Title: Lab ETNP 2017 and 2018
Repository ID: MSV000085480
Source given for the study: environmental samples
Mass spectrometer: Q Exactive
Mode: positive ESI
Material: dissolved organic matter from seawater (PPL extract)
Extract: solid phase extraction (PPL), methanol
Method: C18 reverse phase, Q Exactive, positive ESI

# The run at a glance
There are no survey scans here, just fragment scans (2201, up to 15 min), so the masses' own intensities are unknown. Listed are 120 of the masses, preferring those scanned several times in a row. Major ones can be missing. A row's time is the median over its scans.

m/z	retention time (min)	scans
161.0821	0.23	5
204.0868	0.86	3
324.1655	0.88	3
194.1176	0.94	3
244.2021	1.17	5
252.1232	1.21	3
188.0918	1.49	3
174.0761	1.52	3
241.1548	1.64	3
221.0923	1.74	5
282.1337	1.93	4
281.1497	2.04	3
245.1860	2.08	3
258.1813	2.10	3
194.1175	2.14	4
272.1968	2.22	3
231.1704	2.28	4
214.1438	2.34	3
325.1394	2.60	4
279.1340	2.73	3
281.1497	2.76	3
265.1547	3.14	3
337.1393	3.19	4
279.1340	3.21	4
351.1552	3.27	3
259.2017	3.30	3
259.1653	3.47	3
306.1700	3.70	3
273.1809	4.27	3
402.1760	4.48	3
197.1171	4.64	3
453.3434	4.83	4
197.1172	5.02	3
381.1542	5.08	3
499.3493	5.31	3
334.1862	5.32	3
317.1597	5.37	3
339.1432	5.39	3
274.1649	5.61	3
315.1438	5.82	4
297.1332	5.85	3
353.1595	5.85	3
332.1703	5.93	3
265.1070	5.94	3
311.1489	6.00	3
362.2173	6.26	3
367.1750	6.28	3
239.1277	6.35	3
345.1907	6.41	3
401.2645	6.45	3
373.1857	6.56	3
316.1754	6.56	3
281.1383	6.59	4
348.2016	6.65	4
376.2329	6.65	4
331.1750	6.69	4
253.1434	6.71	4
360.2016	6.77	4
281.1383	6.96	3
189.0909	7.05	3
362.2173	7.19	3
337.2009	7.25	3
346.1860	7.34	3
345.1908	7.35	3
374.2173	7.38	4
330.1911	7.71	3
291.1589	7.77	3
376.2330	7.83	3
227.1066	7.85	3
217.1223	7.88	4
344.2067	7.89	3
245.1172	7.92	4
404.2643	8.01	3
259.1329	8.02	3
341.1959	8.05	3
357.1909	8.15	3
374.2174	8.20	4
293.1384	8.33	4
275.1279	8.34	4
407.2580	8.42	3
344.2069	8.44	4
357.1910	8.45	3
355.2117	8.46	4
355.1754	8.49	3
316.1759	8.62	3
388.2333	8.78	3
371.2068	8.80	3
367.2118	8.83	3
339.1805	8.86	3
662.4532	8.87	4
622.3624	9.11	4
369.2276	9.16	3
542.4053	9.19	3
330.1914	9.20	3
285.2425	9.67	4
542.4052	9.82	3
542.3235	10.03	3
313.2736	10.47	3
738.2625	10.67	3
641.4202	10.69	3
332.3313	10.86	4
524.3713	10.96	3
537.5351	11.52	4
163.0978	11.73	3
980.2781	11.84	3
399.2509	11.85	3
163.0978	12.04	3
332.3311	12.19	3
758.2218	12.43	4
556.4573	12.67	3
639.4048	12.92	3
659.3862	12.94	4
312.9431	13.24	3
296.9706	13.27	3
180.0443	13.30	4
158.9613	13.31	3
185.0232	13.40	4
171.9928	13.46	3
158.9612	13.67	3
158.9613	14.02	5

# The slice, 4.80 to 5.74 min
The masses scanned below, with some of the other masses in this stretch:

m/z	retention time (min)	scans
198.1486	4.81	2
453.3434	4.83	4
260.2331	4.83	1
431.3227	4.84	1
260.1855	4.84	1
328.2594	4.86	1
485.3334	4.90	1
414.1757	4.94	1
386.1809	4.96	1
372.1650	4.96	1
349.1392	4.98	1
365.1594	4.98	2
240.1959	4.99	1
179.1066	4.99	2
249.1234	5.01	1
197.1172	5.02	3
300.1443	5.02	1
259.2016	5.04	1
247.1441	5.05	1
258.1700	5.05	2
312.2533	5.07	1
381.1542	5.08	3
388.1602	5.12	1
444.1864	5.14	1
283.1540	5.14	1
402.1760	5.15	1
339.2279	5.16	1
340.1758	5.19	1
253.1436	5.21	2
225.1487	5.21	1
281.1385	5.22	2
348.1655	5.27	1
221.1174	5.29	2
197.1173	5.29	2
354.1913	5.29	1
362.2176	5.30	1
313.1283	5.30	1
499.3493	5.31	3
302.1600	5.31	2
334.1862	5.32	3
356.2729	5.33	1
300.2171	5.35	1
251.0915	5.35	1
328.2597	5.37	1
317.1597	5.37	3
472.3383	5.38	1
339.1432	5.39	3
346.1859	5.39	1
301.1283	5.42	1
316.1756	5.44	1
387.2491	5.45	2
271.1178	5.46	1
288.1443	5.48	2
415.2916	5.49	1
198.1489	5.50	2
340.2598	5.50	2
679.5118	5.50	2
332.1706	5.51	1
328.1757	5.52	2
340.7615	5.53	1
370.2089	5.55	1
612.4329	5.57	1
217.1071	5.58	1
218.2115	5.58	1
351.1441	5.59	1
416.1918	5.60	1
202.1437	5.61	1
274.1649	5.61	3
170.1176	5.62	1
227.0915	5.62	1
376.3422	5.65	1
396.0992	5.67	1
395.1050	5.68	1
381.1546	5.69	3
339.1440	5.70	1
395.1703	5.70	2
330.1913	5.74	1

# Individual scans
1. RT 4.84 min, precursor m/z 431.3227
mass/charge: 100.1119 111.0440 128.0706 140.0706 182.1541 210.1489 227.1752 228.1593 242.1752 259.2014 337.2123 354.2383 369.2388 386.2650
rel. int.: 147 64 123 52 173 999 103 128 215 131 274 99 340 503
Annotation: Neutral losses: C2H7N to 386.2650. Fragments with one fitting formula: 140.0706 C7H10NO2+, 128.0706 C6H10NO2+, 111.0440 C6H7O2+, 100.1119 C6H14N+. Tentative formulas, best first: C21H43N4O5+, score 0.31.

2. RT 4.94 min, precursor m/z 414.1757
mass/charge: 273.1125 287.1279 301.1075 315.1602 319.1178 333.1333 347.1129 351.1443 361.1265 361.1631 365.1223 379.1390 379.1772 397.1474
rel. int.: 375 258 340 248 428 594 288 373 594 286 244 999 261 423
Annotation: Ion C19H28NO9+, likely [M+NH4]+ of C19H24O9; structure open.
Annotated peaks: 273.1125 C16H17O4+; 287.1279 C17H19O4+; 301.1075 C17H17O5+; 319.1178 C17H19O6+; 333.1333 C18H21O6+; 347.1129 C18H19O7+; 351.1443 C18H23O7+ (loss of CH5NO2); 365.1223 C18H21O8+; 379.1390 C19H23O8+ (loss of H2O + NH3)

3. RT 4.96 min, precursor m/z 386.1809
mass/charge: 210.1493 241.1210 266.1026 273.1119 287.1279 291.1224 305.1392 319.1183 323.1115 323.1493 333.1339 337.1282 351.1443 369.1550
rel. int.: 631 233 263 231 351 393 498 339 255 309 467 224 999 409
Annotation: Composition C18H28NO8+; not identified further.
Annotated peaks: 210.1493 C12H20NO2+; 266.1026 C13H16NO5+; 273.1119 C16H17O4+; 287.1279 C17H19O4+; 291.1224 C16H19O5+; 305.1392 C17H21O5+; 319.1183 C17H19O6+; 323.1493 C17H23O6+ (loss of CH5NO2); 333.1339 C18H21O6+ (loss of 2 H2O + NH3); 337.1282 C17H21O7+; 351.1443 C18H23O7+ (loss of H2O + NH3); 369.1550 C18H25O8+ (loss of NH3)

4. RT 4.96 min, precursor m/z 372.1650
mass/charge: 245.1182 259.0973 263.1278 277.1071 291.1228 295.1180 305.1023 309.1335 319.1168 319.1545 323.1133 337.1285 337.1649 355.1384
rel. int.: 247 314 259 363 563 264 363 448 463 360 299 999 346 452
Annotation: Composition C17H26NO8+; not identified further.
Annotated peaks: 245.1182 C15H17O3+; 259.0973 C15H15O4+; 263.1278 C15H19O4+; 277.1071 C15H17O5+; 291.1228 C16H19O5+; 295.1180 C15H19O6+ (loss of C2H7NO2); 305.1023 C16H17O6+; 309.1335 C16H21O6+ (loss of CH5NO2); 319.1168 C17H19O6+ (loss of 2 H2O + NH3); 323.1133 C16H19O7+; 337.1285 C17H21O7+ (loss of H2O + NH3); 355.1384 C17H23O8+ (loss of NH3)

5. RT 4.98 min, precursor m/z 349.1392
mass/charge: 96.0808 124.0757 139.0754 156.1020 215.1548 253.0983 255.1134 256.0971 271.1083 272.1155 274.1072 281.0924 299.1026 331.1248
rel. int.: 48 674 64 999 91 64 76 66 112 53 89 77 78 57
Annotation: Best ion formula, uncertain: C17H21N2O6+. The call may need more than this one scan.
Annotated peaks: 96.0808 C6H10N+; 124.0757 C7H10NO+; 139.0754 C8H11O2+; 156.1020 C8H14NO2+; 215.1548 C14H19N2+; 255.1134 C15H15N2O2+ (loss of C2H6O4); 256.0971 C15H14NO3+ (loss of C2H7NO3); 271.1083 C15H15N2O3+ (loss of C2H6O3); 274.1072 C15H16NO4+ (loss of C2H5NO2); 281.0924 C16H13N2O3+; 299.1026 C16H15N2O4+

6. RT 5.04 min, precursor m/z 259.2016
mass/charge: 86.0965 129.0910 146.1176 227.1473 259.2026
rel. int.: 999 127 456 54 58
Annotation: [M+H]+ of C13H26N2O3; a weak lead is Leu-leu-ome, COC(=O)C(CC(C)C)NC(=O)C(N)CC(C)C or something close to it.
Annotated peaks: 86.0965 C5H12N+; 129.0910 C7H13O2+; 146.1176 C7H16NO2+; 259.2026 C13H27N2O3+ precursor

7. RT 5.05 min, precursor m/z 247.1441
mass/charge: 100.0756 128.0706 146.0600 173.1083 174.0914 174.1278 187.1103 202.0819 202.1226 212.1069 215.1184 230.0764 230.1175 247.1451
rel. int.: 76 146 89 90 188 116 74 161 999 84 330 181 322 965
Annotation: Composition C14H19N2O2+; not identified further.
Annotated peaks: 100.0756 C5H10NO+; 128.0706 C6H10NO2+; 146.0600 C9H8NO+; 173.1083 C11H13N2+ (loss of C3H6O2); 174.0914 C11H12NO+ (loss of C3H7NO); 174.1278 C12H16N+ (loss of C2H3NO2); 202.1226 C13H16NO+ (loss of CH3NO); 212.1069 C14H14NO+ (loss of H2O + NH3); 215.1184 C13H15N2O+ (loss of CH4O); 230.1175 C14H16NO2+ (loss of NH3); 247.1451 C14H19N2O2+ precursor

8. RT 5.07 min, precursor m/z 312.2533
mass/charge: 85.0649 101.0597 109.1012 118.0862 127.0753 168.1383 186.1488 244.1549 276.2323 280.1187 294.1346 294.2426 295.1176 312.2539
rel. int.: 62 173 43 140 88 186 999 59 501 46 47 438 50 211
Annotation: Ion C18H34NO3+, likely [M+H]+ of C18H33NO3; structure open.
Annotated peaks: 85.0649 C5H9O+; 101.0597 C5H9O2+; 109.1012 C8H13+; 118.0862 C5H12NO2+; 127.0753 C7H11O2+; 168.1383 C10H18NO+; 186.1488 C10H20NO2+; 276.2323 C18H30NO+ (loss of 2 H2O); 294.2426 C18H32NO2+ (loss of H2O); 312.2539 C18H34NO3+ precursor

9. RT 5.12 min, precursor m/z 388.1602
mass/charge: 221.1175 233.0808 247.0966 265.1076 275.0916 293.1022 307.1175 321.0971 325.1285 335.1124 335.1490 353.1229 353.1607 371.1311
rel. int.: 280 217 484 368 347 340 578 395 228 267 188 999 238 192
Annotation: Ion C17H26NO9+, likely [M+NH4]+ of C17H22O9; structure open.
Annotated peaks: 221.1175 C13H17O3+; 247.0966 C14H15O4+; 265.1076 C14H17O5+; 275.0916 C15H15O5+; 293.1022 C15H17O6+; 307.1175 C16H19O6+; 321.0971 C16H17O7+; 325.1285 C16H21O7+ (loss of CH5NO2); 335.1124 C17H19O7+ (loss of 2 H2O + NH3); 353.1229 C17H21O8+ (loss of H2O + NH3)

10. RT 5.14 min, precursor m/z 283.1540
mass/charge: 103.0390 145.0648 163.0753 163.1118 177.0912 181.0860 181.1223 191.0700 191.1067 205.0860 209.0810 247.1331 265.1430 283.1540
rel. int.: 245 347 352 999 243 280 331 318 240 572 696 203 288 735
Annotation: Composition C15H23O5+; not identified further.
Annotated peaks: 103.0390 C4H7O3+; 145.0648 C10H9O+; 163.0753 C10H11O2+; 163.1118 C11H15O+; 177.0912 C11H13O2+; 181.0860 C10H13O3+; 181.1223 C11H17O2+; 191.1067 C12H15O2+ (loss of C3H8O3); 205.0860 C12H13O3+; 209.0810 C11H13O4+ (loss of C4H10O); 247.1331 C15H19O3+ (loss of 2 H2O); 265.1430 C15H21O4+ (loss of H2O); 283.1540 C15H23O5+ precursor

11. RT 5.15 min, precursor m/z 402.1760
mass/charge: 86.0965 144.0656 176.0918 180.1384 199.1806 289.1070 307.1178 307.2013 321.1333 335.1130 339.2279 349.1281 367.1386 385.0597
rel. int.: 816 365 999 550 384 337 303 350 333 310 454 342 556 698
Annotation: Composition C18H28NO9+; not identified further.
Annotated peaks: 176.0918 C7H14NO4+; 180.1384 C11H18NO+; 289.1070 C16H17O5+; 307.1178 C16H19O6+; 321.1333 C17H21O6+; 335.1130 C17H19O7+; 349.1281 C18H21O7+ (loss of 2 H2O + NH3); 367.1386 C18H23O8+ (loss of H2O + NH3)

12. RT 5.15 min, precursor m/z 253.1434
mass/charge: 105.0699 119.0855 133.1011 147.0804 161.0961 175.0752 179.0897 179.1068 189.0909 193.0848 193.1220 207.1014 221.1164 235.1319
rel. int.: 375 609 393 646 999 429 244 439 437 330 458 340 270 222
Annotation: Composition C14H21O4+; not identified further.
Annotated peaks: 105.0699 C8H9+; 119.0855 C9H11+; 133.1011 C10H13+; 147.0804 C10H11O+; 161.0961 C11H13O+ (loss of C3H8O3); 175.0752 C11H11O2+; 179.1068 C11H15O2+ (loss of C3H6O2); 189.0909 C12H13O2+; 193.1220 C12H17O2+ (loss of C2H4O2); 207.1014 C12H15O3+ (loss of C2H6O); 221.1164 C13H17O3+ (loss of CH4O)

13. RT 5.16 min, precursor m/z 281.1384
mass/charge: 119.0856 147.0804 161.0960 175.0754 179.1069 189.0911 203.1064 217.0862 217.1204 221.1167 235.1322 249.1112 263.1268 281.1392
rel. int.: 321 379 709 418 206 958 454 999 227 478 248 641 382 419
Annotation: Composition C15H21O5+; not identified further.
Annotated peaks: 119.0856 C9H11+; 147.0804 C10H11O+; 161.0960 C11H13O+; 175.0754 C11H11O2+; 179.1069 C11H15O2+; 189.0911 C12H13O2+ (loss of C3H8O3); 203.1064 C13H15O2+ (loss of C2H6O3); 217.0862 C13H13O3+; 221.1167 C13H17O3+ (loss of C2H4O2); 235.1322 C14H19O3+ (loss of CH2O2); 281.1392 C15H21O5+ precursor

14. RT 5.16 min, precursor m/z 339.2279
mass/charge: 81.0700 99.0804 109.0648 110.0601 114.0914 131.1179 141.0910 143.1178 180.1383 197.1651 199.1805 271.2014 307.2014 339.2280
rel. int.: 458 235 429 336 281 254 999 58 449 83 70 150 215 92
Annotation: Ion C18H31N2O4+, likely [M+H]+ of C18H30N2O4; structure open.
Annotated peaks: 81.0700 C6H9+; 99.0804 C6H11O+; 109.0648 C7H9O+; 110.0601 C6H8NO+; 114.0914 C6H12NO+; 131.1179 C6H15N2O+; 141.0910 C8H13O2+; 143.1178 C7H15N2O+; 180.1383 C11H18NO+; 197.1651 C11H21N2O+; 199.1805 C11H23N2O+; 271.2014 C14H27N2O3+ (loss of C4H4O); 307.2014 C17H27N2O3+ (loss of CH4O); 339.2280 C18H31N2O4+ precursor
Possible structures for C18H30N2O4 [M+H]+ (probability): COC(=O)C1CCC(NC2C3CN(C(=O)OC(C)(C)C)CC32)CC1 (0.12); CCC(=O)NC1C=CC(CC(=O)NCC2CCCCC2)OC1CO (0.06); other (0.82)

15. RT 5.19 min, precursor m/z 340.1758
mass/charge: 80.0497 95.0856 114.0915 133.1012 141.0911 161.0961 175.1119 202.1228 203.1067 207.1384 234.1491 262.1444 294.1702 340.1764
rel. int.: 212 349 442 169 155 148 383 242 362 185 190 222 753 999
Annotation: Composition C17H26NO6+; not identified further.
Annotated peaks: 80.0497 C5H6N+; 95.0856 C7H11+; 114.0915 C6H12NO+; 133.1012 C10H13+; 141.0911 C8H13O2+; 161.0961 C11H13O+; 175.1119 C12H15O+; 202.1228 C13H16NO+; 203.1067 C13H15O2+; 207.1384 C13H19O2+; 234.1491 C14H20NO2+; 262.1444 C15H20NO3+ (loss of C2H6O3); 294.1702 C16H24NO4+ (loss of CH2O2); 340.1764 C17H26NO6+ precursor

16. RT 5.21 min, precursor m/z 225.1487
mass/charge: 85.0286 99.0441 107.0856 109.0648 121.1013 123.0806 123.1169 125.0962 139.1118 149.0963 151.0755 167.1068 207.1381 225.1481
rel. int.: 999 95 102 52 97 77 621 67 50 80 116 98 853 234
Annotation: Ion C13H21O3+, likely [M+H]+ of C13H20O3; structure open.
Annotated peaks: 85.0286 C4H5O2+; 99.0441 C5H7O2+; 107.0856 C8H11+; 109.0648 C7H9O+; 121.1013 C9H13+; 123.0806 C8H11O+; 123.1169 C9H15+; 125.0962 C8H13O+; 139.1118 C9H15O+ (loss of C4H6O2); 149.0963 C10H13O+ (loss of C3H8O2); 151.0755 C9H11O2+ (loss of C4H10O); 167.1068 C10H15O2+ (loss of C3H6O); 207.1381 C13H19O2+ (loss of H2O); 225.1481 C13H21O3+ precursor

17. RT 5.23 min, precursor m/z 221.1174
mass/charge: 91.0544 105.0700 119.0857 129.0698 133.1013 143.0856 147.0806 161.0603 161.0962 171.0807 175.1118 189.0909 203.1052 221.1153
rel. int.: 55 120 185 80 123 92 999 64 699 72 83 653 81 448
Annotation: Composition C13H17O3+; not identified further.
Annotated peaks: 91.0544 C7H7+; 105.0700 C8H9+; 119.0857 C9H11+; 129.0698 C10H9+ (loss of C3H8O3); 133.1013 C10H13+ (loss of C3H4O3); 143.0856 C11H11+ (loss of C2H6O3); 147.0806 C10H11O+ (loss of C3H6O2); 161.0603 C10H9O2+ (loss of C3H8O); 161.0962 C11H13O+ (loss of C2H4O2); 171.0807 C12H11O+; 175.1118 C12H15O+ (loss of CH2O2); 189.0909 C12H13O2+ (loss of CH4O); 221.1153 C13H17O3+ precursor

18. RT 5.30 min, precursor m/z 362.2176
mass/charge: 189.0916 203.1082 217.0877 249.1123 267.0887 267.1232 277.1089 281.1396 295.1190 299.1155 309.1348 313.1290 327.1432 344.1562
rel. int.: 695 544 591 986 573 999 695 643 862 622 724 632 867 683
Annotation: Reads as calcium adduct ion (CaC12H35N4O4Na+).

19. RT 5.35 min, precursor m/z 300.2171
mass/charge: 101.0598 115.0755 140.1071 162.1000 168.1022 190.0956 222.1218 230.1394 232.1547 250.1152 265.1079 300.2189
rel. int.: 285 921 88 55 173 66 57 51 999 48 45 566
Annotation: Neutral losses: C5H8 to 232.1547. Tentative formulas, best first: C16H30NO4+, score 0.76. Top candidate: [M+H]+ of C16H29NO4. Under C16H30NO4+: fragments: 232.1547 C11H22NO4+, 230.1394 C11H20NO4+, 168.1022 C9H14NO2+, 140.1071 C8H14NO+, 115.0755 C6H11O2+, 101.0598 C5H9O2+.

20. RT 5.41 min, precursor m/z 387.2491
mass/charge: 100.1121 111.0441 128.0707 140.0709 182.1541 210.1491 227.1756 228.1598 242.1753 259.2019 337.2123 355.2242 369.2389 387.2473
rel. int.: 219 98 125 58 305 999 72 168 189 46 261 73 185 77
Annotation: Ion C19H35N2O6+, likely [M+H]+ of C19H34N2O6; structure open.
Annotated peaks: 100.1121 C6H14N+; 111.0441 C6H7O2+; 128.0707 C6H10NO2+; 140.0709 C7H10NO2+; 182.1541 C11H20NO+; 210.1491 C12H20NO2+; 227.1756 C12H23N2O2+; 228.1598 C12H22NO3+; 242.1753 C13H24NO3+; 259.2019 C13H27N2O3+; 337.2123 C18H29N2O4+; 369.2389 C19H33N2O5+ (loss of H2O); 387.2473 C19H35N2O6+ precursor

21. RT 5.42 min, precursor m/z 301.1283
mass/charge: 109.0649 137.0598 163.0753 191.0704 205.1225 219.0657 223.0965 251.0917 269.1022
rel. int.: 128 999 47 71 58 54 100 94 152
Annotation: Ion C14H21O7+, likely [M+H]+ of C14H20O7; structure open.
Annotated peaks: 109.0649 C7H9O+; 137.0598 C8H9O2+; 163.0753 C10H11O2+; 191.0704 C11H11O3+; 205.1225 C13H17O2+ (loss of CH4O5); 219.0657 C12H11O4+; 223.0965 C12H15O4+ (loss of C2H6O3); 251.0917 C13H15O5+; 269.1022 C13H17O6+ (loss of CH4O)
Possible structures for C14H20O7 [M+H]+ (probability): COC12CC3OC(C)(C1O)C1(O2)C(C)OC(=O)CC31OC (0.12); other (0.88)

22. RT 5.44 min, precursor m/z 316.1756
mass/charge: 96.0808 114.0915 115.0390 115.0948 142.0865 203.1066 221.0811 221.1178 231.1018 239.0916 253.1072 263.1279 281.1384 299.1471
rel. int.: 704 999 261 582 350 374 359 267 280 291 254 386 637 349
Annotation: Best ion formula, uncertain: C15H26NO6+.
Annotated peaks: 115.0390 C5H7O3+; 203.1066 C13H15O2+; 221.0811 C12H13O4+; 221.1178 C13H17O3+; 231.1018 C14H15O3+; 239.0916 C12H15O5+; 253.1072 C13H17O5+; 263.1279 C15H19O4+ (loss of 2 H2O + NH3); 281.1384 C15H21O5+ (loss of H2O + NH3)

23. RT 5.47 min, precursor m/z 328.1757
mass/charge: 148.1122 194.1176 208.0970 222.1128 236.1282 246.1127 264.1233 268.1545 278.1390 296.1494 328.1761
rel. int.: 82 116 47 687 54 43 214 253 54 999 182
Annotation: Ion C16H26NO6+, likely [M+H]+ of C16H25NO6; structure open.
Annotated peaks: 148.1122 C10H14N+; 194.1176 C11H16NO2+; 208.0970 C11H14NO3+; 222.1128 C12H16NO3+; 236.1282 C13H18NO3+ (loss of C3H8O3); 246.1127 C14H16NO3+; 264.1233 C14H18NO4+; 268.1545 C14H22NO4+ (loss of C2H4O2); 278.1390 C15H20NO4+; 296.1494 C15H22NO5+ (loss of CH4O); 328.1761 C16H26NO6+ precursor

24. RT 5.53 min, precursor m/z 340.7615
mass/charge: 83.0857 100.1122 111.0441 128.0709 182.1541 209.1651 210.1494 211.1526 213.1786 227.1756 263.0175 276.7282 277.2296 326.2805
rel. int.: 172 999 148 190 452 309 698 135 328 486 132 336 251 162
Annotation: Fragments with one fitting formula: 128.0709 C6H10NO2+, 111.0441 C6H7O2+, 100.1122 C6H14N+, 83.0857 C6H11+.

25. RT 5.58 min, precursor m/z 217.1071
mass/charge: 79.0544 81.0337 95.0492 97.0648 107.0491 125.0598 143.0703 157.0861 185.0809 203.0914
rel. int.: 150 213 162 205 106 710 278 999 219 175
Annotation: Composition C10H17O5+; not identified further.
Annotated peaks: 79.0544 C6H7+; 81.0337 C5H5O+; 95.0492 C6H7O+; 97.0648 C6H9O+; 107.0491 C7H7O+; 125.0598 C7H9O2+ (loss of C3H8O3); 143.0703 C7H11O3+ (loss of C3H6O2); 157.0861 C8H13O3+ (loss of C2H4O2); 185.0809 C9H13O4+ (loss of CH4O); 203.0914 C9H15O5+ (loss of CH2)

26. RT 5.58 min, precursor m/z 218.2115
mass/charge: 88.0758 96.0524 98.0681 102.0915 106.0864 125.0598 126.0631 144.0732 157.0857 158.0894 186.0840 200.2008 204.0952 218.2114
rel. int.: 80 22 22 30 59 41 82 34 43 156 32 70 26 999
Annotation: Best ion formula, uncertain: C12H28NO2+.

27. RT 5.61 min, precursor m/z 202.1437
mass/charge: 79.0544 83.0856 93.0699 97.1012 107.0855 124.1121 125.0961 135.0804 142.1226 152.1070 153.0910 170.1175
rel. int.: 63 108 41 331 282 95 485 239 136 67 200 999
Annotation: Composition C10H20NO3+; not identified further. Class: Fatty Acyls.
Annotated peaks: 79.0544 C6H7+; 83.0856 C6H11+; 93.0699 C7H9+; 97.1012 C7H13+; 107.0855 C8H11+; 124.1121 C8H14N+ (loss of C2H6O3); 125.0961 C8H13O+ (loss of C2H7NO2); 135.0804 C9H11O+; 142.1226 C8H16NO+ (loss of C2H4O2); 152.1070 C9H14NO+; 153.0910 C9H13O2+; 170.1175 C9H16NO2+ (loss of CH4O)

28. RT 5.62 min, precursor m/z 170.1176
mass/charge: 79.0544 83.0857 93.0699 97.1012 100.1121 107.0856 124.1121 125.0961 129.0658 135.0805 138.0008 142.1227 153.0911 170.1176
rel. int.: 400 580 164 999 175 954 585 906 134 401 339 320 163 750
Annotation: Composition C9H16NO2+; not identified further. May be an in-source fragment.
Annotated peaks: 79.0544 C6H7+ (loss of C3H9NO2); 83.0857 C6H11+ (loss of C3H5NO2); 93.0699 C7H9+ (loss of C2H7NO2); 97.1012 C7H13+ (loss of C2H3NO2); 100.1121 C6H14N+ (loss of C3H2O2); 107.0856 C8H11+ (loss of CH5NO2); 124.1121 C8H14N+ (loss of CH2O2); 125.0961 C8H13O+ (loss of CH3NO); 135.0805 C9H11O+ (loss of H2O + NH3); 142.1227 C8H16NO+ (loss of CO); 153.0911 C9H13O2+ (loss of NH3); 170.1176 C9H16NO2+ precursor

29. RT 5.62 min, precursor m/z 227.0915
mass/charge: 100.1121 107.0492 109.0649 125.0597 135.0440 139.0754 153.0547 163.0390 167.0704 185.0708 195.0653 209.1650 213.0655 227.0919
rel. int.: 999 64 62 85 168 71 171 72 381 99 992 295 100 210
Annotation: Ion C11H15O5+, likely [M+H]+ of C11H14O5; structure open.
Annotated peaks: 107.0492 C7H7O+; 109.0649 C7H9O+; 125.0597 C7H9O2+; 135.0440 C8H7O2+ (loss of C3H8O3); 139.0754 C8H11O2+ (loss of C3H4O3); 153.0547 C8H9O3+ (loss of C3H6O2); 163.0390 C9H7O3+; 167.0704 C9H11O3+ (loss of C2H4O2); 195.0653 C10H11O4+ (loss of CH4O); 227.0919 C11H15O5+ precursor

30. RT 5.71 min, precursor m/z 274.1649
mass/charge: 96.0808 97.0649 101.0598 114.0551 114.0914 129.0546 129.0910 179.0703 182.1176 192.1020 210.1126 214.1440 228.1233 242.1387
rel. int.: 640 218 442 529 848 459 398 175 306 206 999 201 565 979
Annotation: Ion C13H24NO5+, likely [M+H]+ of C13H23NO5; structure open.
Annotated peaks: 96.0808 C6H10N+; 97.0649 C6H9O+; 101.0598 C5H9O2+; 114.0551 C5H8NO2+; 114.0914 C6H12NO+; 129.0546 C6H9O3+; 129.0910 C7H13O2+; 179.0703 C10H11O3+; 182.1176 C10H16NO2+ (loss of C3H8O3); 192.1020 C11H14NO2+; 210.1126 C11H16NO3+; 214.1440 C11H20NO3+ (loss of C2H4O2); 228.1233 C11H18NO4+ (loss of C2H6O); 242.1387 C12H20NO4+ (loss of CH4O)
Possible structures for C13H23NO5 [M+H]+ (probability): COC(=O)CCCCCNC(=O)CCCC(=O)OC (in silico) (0.11); 6-[(6-methoxy-6-oxohexyl)amino]-6-oxohexanoic acid, COC(=O)CCCCCNC(=O)CCCCC(=O)O (0.04); other (0.85)

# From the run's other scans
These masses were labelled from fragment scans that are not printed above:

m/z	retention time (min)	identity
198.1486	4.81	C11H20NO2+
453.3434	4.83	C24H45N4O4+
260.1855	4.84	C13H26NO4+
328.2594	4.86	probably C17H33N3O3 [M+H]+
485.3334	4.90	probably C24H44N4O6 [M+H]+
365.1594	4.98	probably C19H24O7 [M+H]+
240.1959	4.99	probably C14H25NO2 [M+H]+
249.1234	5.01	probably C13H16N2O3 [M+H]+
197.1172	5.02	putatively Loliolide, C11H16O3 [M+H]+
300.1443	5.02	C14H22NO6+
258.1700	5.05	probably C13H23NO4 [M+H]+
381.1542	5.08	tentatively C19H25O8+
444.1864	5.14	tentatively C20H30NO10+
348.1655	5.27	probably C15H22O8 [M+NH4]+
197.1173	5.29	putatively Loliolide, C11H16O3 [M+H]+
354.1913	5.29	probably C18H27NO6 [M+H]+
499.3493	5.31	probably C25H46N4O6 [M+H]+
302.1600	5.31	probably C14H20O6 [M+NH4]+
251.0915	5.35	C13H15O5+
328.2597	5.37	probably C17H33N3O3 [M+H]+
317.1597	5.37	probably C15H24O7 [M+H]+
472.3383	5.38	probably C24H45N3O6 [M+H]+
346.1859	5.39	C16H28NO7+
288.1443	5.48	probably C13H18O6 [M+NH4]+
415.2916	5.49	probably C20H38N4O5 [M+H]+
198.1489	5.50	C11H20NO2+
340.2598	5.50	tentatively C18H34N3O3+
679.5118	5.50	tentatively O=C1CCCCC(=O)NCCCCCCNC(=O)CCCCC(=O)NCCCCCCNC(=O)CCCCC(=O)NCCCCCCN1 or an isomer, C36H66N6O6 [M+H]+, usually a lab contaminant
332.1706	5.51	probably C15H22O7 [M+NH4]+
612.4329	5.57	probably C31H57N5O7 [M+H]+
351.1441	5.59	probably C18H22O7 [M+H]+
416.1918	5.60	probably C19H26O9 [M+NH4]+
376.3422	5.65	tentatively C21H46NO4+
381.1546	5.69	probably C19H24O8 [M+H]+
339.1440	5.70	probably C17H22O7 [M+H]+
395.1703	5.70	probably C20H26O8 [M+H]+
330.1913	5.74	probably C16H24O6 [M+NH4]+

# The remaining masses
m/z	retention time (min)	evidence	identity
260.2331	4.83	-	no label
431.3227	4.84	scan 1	no label
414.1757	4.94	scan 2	probably C19H24O9 [M+NH4]+
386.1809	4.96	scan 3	C18H28NO8+
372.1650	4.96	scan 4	C17H26NO8+
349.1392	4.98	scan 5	tentatively C17H21N2O6+
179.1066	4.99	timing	probably [M+H-H2O]+ of the molecule that gives 197.1172 (putatively Loliolide)
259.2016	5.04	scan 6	tentatively Leu-leu-ome or an isomer, C13H26N2O3 [M+H]+
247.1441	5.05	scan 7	C14H19N2O2+
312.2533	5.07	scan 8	probably C18H33NO3 [M+H]+
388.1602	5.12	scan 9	probably C17H22O9 [M+NH4]+
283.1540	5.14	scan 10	C15H23O5+
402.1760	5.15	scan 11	C18H28NO9+
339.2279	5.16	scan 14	probably C18H30N2O4 [M+H]+
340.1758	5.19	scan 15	C17H26NO6+
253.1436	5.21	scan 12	C14H21O4+
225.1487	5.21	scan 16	probably C13H20O3 [M+H]+
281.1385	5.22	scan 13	C15H21O5+
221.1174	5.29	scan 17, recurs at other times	C13H17O3+ (perhaps background, or a peak's tail)
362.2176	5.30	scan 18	probably a calcium adduct ion
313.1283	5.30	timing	probably [M+H-H2O]+ of the molecule that gives 348.1655 (C15H22O8)
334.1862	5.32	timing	probably [M+NH4]+ of the molecule that gives 317.1597 (C15H24O7)
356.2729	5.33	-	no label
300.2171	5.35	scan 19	no label
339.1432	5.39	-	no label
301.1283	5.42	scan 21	probably C14H20O7 [M+H]+
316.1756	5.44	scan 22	tentatively C15H26NO6+
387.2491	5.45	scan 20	probably C19H34N2O6 [M+H]+
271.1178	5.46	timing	probably [M+H]+ of the molecule that gives 288.1443 (C13H18O6)
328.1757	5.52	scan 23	probably C16H25NO6 [M+H]+
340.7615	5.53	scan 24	no label
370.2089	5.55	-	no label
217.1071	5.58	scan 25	C10H17O5+
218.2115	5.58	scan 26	tentatively C12H28NO2+
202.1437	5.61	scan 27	C10H20NO3+
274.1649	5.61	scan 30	probably C13H23NO5 [M+H]+
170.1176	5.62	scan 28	C9H16NO2+
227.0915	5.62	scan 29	probably C11H14O5 [M+H]+
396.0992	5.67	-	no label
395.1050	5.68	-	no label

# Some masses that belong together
- At 5.02 min, 2 masses probably come from one molecule, putatively Loliolide (C11H16O3): 197.1172 [M+H]+ and 179.1066 [M+H-H2O]+.
- At 5.27 min, 2 masses probably come from one molecule, C15H22O8: 348.1655 [M+NH4]+ and 313.1283 [M+H-H2O]+.
- At 5.37 min, 2 masses probably come from one molecule, C15H24O7: 317.1597 [M+H]+ and 334.1862 [M+NH4]+.
- At 5.48 min, 2 masses probably come from one molecule, C13H18O6: 288.1443 [M+NH4]+ and 271.1178 [M+H]+.